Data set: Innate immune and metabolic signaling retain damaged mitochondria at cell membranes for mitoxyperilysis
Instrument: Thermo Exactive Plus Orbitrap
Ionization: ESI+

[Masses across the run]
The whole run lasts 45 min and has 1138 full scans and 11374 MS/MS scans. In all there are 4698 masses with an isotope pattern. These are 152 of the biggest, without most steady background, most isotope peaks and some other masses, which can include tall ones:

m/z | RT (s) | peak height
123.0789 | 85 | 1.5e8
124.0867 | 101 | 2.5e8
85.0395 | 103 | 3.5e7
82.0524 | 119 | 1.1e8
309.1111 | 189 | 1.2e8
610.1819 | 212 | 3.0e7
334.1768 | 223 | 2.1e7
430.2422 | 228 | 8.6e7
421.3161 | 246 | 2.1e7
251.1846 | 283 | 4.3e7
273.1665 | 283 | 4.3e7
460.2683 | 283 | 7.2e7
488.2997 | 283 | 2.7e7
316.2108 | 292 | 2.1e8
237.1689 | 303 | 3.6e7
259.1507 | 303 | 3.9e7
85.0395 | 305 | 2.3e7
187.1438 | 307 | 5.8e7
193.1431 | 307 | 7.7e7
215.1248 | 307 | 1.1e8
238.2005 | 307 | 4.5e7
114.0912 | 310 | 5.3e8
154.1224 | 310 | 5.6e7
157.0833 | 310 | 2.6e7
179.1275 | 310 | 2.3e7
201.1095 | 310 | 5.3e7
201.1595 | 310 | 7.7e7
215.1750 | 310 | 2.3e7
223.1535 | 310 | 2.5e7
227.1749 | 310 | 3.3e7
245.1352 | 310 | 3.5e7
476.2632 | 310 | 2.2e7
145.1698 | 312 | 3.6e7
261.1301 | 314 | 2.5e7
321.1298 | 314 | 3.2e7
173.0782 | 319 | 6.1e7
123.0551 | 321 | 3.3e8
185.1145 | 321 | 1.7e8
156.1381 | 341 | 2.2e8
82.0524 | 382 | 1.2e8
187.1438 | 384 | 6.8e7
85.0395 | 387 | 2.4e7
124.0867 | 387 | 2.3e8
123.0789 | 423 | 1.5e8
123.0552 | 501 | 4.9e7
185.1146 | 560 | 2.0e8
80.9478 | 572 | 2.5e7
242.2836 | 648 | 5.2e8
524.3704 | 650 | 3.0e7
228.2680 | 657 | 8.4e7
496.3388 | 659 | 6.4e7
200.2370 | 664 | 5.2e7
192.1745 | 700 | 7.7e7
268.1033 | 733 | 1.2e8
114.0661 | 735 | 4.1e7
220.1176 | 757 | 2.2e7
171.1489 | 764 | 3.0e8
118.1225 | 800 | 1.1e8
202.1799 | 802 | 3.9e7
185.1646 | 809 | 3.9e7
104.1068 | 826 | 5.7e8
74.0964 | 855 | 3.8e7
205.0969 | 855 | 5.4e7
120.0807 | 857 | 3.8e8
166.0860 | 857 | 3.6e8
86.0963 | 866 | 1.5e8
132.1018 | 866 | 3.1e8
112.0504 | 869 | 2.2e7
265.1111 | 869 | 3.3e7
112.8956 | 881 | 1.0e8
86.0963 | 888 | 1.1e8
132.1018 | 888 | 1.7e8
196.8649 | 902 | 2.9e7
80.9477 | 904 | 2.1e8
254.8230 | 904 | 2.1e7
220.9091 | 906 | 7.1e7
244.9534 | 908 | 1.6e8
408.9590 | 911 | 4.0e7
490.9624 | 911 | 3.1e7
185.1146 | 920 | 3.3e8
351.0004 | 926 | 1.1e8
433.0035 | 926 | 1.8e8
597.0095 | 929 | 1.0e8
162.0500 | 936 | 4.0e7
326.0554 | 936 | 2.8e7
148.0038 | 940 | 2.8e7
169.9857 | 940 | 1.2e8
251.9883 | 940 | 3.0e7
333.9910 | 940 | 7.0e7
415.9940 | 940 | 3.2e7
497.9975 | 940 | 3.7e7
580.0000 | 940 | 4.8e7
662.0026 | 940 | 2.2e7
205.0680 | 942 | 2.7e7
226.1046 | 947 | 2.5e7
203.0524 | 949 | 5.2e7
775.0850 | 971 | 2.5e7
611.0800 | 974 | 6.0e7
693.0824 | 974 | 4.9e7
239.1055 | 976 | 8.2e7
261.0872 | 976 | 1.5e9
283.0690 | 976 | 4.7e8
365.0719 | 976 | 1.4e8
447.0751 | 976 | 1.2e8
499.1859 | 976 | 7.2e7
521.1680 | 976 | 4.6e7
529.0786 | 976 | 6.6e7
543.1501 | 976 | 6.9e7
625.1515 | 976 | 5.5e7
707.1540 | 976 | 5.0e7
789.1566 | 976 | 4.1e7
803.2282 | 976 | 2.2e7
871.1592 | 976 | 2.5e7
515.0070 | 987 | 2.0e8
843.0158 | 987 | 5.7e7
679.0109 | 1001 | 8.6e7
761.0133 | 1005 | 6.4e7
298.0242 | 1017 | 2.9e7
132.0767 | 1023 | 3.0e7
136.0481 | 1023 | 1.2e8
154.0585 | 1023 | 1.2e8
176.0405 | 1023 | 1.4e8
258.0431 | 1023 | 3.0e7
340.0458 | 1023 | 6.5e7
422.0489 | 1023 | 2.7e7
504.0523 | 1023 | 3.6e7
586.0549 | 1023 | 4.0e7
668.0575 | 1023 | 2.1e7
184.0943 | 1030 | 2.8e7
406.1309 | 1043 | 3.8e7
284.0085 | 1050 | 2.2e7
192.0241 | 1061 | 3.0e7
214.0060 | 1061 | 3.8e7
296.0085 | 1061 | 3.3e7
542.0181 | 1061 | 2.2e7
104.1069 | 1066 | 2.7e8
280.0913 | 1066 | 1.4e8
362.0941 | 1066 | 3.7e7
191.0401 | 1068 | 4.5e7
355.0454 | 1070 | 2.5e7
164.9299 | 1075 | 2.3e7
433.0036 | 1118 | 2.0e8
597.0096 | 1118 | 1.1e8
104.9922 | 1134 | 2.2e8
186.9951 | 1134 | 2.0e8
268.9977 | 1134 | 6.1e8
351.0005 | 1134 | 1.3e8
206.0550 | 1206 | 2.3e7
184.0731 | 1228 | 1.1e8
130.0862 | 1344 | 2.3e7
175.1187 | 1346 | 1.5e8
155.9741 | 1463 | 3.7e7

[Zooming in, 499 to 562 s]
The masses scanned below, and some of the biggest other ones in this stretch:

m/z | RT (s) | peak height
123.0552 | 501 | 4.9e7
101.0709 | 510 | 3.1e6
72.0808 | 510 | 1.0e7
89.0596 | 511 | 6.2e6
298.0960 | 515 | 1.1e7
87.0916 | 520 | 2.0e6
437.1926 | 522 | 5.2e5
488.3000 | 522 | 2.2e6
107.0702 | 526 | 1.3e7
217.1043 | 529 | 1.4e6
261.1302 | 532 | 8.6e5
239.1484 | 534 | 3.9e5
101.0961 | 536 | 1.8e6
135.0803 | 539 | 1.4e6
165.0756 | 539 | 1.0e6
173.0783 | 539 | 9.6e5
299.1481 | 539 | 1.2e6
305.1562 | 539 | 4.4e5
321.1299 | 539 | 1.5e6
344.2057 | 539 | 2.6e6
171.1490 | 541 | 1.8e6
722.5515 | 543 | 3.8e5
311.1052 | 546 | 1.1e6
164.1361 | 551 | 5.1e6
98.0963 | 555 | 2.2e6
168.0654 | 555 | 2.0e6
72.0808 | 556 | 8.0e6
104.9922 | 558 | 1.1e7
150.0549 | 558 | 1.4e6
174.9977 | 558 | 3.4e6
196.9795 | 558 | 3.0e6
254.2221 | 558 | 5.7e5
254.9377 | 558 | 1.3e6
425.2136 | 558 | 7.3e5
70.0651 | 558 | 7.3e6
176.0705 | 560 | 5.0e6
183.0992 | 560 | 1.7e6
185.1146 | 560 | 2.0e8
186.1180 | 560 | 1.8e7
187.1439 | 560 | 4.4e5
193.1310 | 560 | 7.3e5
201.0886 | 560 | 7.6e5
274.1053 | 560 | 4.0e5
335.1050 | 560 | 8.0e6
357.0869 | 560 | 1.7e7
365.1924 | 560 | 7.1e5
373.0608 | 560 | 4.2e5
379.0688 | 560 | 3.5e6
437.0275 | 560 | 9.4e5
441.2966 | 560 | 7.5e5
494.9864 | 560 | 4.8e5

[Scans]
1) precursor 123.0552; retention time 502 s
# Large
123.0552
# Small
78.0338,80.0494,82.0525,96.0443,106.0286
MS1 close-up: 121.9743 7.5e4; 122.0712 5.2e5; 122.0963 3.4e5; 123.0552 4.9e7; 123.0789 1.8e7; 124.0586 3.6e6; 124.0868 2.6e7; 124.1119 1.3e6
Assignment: Ion formula C6H7N2O+; adduct and structure open. Likely class: Pyridines and derivatives.
Peak assignments: 78.0338 C5H4N+ (loss of CH3NO); 80.0494 C5H6N+ (loss of HNCO); 96.0443 C5H6NO+ (loss of HCN); 106.0286 C6H4NO+ (loss of NH3); 123.0552 C6H7N2O+ precursor

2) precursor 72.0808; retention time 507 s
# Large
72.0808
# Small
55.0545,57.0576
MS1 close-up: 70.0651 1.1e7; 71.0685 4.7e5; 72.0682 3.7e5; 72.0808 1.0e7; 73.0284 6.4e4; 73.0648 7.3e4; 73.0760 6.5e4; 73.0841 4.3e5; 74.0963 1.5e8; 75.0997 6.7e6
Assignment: Ion formula C4H10N+; adduct and structure open.
Peak assignments: 55.0545 C4H7+ (loss of NH3); 72.0808 C4H10N+ precursor

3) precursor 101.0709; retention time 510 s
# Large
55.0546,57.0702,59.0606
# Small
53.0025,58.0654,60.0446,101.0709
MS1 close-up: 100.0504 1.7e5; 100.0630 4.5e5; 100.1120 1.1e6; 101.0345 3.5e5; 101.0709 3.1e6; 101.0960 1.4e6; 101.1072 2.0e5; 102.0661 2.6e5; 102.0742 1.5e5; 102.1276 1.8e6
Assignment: Likely formula C4H8N2O ([M+H]+, ion C4H9N2O+).

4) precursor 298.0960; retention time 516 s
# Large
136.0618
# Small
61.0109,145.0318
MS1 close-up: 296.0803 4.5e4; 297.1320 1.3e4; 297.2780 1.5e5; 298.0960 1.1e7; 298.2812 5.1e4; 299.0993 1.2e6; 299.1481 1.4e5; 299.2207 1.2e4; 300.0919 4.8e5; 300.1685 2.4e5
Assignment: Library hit: 5'-methylthioadenosine; C11H15N5O3S; [M+H]+; CSCC1OC(n2cnc3c(N)ncnc32)C(O)C1O.
Peak assignments: 61.0109 C2H5S+; 136.0618 C5H6N5+ protonated adenine; 145.0318 C6H9O2S+

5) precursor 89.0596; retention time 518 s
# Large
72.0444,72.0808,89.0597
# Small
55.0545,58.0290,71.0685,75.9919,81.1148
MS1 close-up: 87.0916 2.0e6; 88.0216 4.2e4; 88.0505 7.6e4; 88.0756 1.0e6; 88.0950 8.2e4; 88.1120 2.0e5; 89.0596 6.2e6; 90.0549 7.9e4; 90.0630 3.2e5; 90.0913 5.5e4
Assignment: Best ion formula, uncertain: C4H9O2+. Possibly formed in the source.

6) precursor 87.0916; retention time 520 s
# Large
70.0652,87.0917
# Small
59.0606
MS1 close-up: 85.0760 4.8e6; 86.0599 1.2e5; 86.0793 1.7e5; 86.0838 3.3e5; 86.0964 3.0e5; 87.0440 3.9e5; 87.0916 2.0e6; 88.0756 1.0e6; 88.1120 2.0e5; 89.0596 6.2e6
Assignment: Likely formula C4H10N2 ([M+H]+, ion C4H11N2+).
Peak assignments: 59.0606 C2H7N2+ (loss of C2H4); 70.0652 C4H8N+ (loss of NH3); 87.0917 C4H11N2+ precursor

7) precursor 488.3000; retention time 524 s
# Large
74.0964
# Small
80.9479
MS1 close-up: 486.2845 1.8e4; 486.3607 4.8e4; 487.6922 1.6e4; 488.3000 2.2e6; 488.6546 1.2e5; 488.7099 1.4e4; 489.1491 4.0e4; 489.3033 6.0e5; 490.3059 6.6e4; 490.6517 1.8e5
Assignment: By mass alone: 74.0964 C4H12N+. Formula candidates: C28H42NO6+, score 0.25.

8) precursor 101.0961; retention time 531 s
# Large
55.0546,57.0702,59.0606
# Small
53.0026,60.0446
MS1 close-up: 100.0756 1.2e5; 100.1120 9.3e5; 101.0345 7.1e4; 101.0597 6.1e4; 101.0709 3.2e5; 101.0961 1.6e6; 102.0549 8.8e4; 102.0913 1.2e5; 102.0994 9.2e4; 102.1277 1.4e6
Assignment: Likely formula C6H12O ([M+H]+, ion C6H13O+). Likely class: Organooxygen compounds.
Ranked candidates: n-Butyl vinyl ether, C=COCCCC as [M+H]+ 0.09; 2-Butoxyethanol, CCCCOCCO as [M+H-H2O]+ 0.04; 1-ethenoxy-2-methylpropane, C=COCC(C)C as [M+H]+ 0.04; 3-methylpentanal, CCC(C)CC=O as [M+H]+ 0.03; 3,3-Dimethylbutyraldehyde, CC(C)(C)CC=O as [M+H]+ 0.03; none of these 0.77
Peak assignments: 55.0546 C4H7+ (loss of C2H6O); 57.0702 C4H9+ (loss of C2H4O)

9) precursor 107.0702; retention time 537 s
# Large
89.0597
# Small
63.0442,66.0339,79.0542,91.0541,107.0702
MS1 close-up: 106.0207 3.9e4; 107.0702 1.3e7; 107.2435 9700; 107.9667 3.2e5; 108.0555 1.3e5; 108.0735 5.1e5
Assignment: [M+H]+ of C4H10O3, probably Diethylene glycol, OCCOCCO. Likely class: Organooxygen compounds. This scan alone may not settle the call.
Ranked candidates for C4H10O3 [M+H]+: Diethylene glycol, OCCOCCO 0.76; none of these 0.24
Peak assignments: 63.0442 C2H7O2+ (loss of C2H4O); 89.0597 C4H9O2+ (loss of H2O); 107.0702 C4H11O3+ precursor

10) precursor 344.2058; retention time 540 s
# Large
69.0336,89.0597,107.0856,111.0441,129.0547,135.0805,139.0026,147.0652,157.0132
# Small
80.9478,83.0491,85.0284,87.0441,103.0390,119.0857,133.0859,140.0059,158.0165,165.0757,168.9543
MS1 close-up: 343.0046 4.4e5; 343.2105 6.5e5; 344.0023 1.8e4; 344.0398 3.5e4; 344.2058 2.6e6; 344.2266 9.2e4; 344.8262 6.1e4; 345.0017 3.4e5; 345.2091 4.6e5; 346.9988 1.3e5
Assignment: Likely formula C17H26O6 ([M+NH4]+, ion C17H30NO6+).
Peak assignments: 69.0336 C4H5O+; 83.0491 C5H7O+; 85.0284 C4H5O2+; 87.0441 C4H7O2+; 89.0597 C4H9O2+; 103.0390 C4H7O3+; 107.0856 C8H11+; 111.0441 C6H7O2+; 119.0857 C9H11+; 129.0547 C6H9O3+; 133.0859 C6H13O3+; 135.0805 C9H11O+; 147.0652 C6H11O4+; 157.0132 C6H5O5+; 165.0757 C6H13O5+

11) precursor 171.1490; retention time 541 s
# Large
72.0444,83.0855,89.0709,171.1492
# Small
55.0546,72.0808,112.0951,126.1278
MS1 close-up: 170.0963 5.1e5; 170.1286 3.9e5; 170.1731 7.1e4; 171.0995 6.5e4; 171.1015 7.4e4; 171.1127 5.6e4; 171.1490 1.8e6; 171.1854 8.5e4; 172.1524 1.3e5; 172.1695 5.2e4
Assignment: Likely formula C9H18N2O ([M+H]+, ion C9H19N2O+).
Ranked candidates for C9H18N2O [M+H]+: 3-Cyclohexyl-1,1-dimethylurea, CN(C)C(=O)NC1CCCCC1 0.28; none of these 0.72
Peak assignments: 55.0546 C4H7+; 72.0444 C3H6NO+ (loss of C6H13N); 72.0808 C4H10N+ (loss of C5H9NO); 83.0855 C6H11+ (loss of C3H8N2O); 89.0709 C3H9N2O+ (loss of C6H10); 126.1278 C8H16N+ (loss of CH3NO); 171.1492 C9H19N2O+ precursor

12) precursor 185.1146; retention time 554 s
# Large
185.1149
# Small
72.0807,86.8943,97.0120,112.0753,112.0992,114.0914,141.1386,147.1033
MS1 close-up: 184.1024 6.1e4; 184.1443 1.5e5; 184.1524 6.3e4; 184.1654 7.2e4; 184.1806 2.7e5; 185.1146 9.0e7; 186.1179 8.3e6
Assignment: By mass alone: 114.0914 C6H12NO+, 112.0753 C6H10NO+.

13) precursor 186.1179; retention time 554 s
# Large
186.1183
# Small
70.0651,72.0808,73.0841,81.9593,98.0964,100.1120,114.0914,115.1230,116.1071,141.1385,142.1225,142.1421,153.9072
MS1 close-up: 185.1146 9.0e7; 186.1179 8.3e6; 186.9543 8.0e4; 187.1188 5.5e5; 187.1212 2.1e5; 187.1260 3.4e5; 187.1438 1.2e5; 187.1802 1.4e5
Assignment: By mass alone: 141.1385 C8H17N2+, 115.1230 C6H15N2+.

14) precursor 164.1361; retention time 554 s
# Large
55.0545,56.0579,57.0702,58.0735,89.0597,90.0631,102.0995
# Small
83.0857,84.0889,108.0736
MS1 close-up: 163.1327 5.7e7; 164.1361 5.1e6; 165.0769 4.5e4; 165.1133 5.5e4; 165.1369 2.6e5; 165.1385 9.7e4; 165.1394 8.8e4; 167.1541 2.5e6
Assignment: Losses from the precursor: C4H8 to 108.0736.

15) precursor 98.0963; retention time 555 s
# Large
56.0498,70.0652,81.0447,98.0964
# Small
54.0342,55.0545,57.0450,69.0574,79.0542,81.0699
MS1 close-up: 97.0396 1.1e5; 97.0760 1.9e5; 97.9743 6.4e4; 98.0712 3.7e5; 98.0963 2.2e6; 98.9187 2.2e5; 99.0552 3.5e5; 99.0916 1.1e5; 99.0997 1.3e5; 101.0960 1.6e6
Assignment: Likely formula C6H11N ([M+H]+, ion C6H12N+).
Peak assignments: 54.0342 C3H4N+ (loss of C3H8); 55.0545 C4H7+ (loss of C2H5N); 56.0498 C3H6N+ (loss of C3H6); 70.0652 C4H8N+ (loss of C2H4); 81.0699 C6H9+ (loss of NH3); 98.0964 C6H12N+ precursor

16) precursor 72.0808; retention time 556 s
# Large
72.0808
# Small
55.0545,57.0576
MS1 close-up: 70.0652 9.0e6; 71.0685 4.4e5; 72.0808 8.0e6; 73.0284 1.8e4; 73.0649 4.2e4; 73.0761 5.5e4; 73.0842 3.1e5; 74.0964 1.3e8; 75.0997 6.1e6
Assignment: Ion formula C4H10N+; adduct and structure open. Possibly formed in the source.
Peak assignments: 55.0545 C4H7+ (loss of NH3); 72.0808 C4H10N+ precursor

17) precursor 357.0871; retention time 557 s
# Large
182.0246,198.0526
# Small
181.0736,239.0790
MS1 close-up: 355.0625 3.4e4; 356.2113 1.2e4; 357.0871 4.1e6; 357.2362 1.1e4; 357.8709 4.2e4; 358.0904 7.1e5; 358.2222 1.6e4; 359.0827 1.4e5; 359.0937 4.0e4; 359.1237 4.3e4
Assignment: [M+Na]+ of C16H18N2O4S; probably Penicillin G, CC1(C)SC2C(NC(=O)Cc3ccccc3)C(=O)N2C1C(=O)O or a near isomer. Likely class: Peptidomimetics.
Peak assignments: 181.0736 C10H10N2Na+; 198.0526 C10H9NNaO2+; 239.0790 C12H12N2NaO2+

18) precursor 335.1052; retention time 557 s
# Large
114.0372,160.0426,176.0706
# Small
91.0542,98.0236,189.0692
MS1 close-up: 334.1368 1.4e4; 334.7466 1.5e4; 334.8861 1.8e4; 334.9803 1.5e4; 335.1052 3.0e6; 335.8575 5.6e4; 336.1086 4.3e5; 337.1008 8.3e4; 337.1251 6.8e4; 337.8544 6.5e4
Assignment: Appears at about the same time as scan 17, and together they fit one molecule, C16H18N2O4S, as [M+Na]+ there and [M+H]+ here. Neutral formula C16H18N2O4S ([M+H]+); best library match Penicillin G, SMILES CC1(C)SC2C(NC(=O)Cc3ccccc3)C(=O)N2C1C(=O)O. (Carboxylic acids and derivatives).
Peak assignments: 91.0542 C7H7+ benzyl/tropylium; 98.0236 C4H4NO2+; 114.0372 C5H8NS+; 160.0426 C6H10NO2S+; 176.0706 C10H10NO2+

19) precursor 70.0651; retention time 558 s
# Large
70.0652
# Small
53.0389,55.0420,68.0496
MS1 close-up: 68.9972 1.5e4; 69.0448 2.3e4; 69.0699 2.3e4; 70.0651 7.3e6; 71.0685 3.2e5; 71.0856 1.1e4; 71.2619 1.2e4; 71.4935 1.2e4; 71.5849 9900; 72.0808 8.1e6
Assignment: Ion formula C4H8N+; adduct and structure open.

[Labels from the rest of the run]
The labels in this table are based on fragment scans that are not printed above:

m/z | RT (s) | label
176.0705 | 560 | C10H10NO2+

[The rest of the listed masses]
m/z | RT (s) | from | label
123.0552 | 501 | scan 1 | C6H7N2O+
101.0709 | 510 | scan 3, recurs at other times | probably C4H8N2O [M+H]+ (perhaps background, or a peak's tail)
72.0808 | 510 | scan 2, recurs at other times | C4H10N+ (perhaps background, or a peak's tail)
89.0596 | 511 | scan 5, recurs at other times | tentatively C4H9O2+ (perhaps background, or a peak's tail)
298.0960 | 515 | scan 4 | putatively 5'-methylthioadenosine, C11H15N5O3S [M+H]+
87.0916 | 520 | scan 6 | probably C4H10N2 [M+H]+
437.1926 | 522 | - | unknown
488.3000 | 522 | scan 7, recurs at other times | unknown (perhaps background, or a peak's tail)
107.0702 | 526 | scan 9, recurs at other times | likely Diethylene glycol, C4H10O3 [M+H]+, usually a lab contaminant (perhaps background, or a peak's tail)
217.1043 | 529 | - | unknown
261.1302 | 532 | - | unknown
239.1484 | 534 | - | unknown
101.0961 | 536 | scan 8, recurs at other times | probably C6H12O [M+H]+ (perhaps background, or a peak's tail)
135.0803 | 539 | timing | probably an in-source fragment of the molecule that gives 344.2057 (C17H26O6)
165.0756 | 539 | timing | probably an in-source fragment of the molecule that gives 344.2057 (C17H26O6)
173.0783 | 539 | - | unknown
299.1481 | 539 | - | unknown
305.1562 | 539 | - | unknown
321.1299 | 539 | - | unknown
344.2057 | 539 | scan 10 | probably C17H26O6 [M+NH4]+
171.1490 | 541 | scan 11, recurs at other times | probably C9H18N2O [M+H]+ (perhaps background, or a peak's tail)
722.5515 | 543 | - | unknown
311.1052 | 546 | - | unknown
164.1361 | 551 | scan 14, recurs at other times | unknown (perhaps background, or a peak's tail)
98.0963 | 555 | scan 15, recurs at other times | probably C6H11N [M+H]+ (perhaps background, or a peak's tail)
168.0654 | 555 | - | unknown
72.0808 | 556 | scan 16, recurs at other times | probably C4H10N+ (perhaps background, or a peak's tail)
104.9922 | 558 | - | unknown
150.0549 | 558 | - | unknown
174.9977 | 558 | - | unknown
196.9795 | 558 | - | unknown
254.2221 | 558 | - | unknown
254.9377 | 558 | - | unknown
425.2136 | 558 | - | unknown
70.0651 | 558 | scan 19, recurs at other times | probably C4H8N+ (perhaps background, or a peak's tail)
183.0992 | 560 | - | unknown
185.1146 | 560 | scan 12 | unknown
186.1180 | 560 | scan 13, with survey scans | probably an isotope peak of 185.1146
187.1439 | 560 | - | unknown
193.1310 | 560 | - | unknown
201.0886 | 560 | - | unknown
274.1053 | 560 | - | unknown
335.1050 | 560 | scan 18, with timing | probably [M+H]+ of the molecule that gives 357.0869 (likely Penicillin G or an isomer)
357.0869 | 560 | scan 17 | likely Penicillin G or an isomer, C16H18N2O4S [M+Na]+
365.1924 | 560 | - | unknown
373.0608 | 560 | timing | probably [M+K]+ of the molecule that gives 357.0869 (likely Penicillin G or an isomer)
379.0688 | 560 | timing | probably [M+2Na-H]+ of the molecule that gives 357.0869 (likely Penicillin G or an isomer)
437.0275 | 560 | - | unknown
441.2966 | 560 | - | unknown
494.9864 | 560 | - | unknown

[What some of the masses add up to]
- At 539 s, 3 masses probably come from one molecule, C17H26O6: 344.2057 [M+NH4]+, 135.0803 fragment and 165.0756 fragment.
- At 560 s, 4 masses probably come from one molecule, likely Penicillin G or an isomer (C16H18N2O4S): 357.0869 [M+Na]+, 335.1050 [M+H]+, 373.0608 [M+K]+ and 379.0688 [M+2Na-H]+.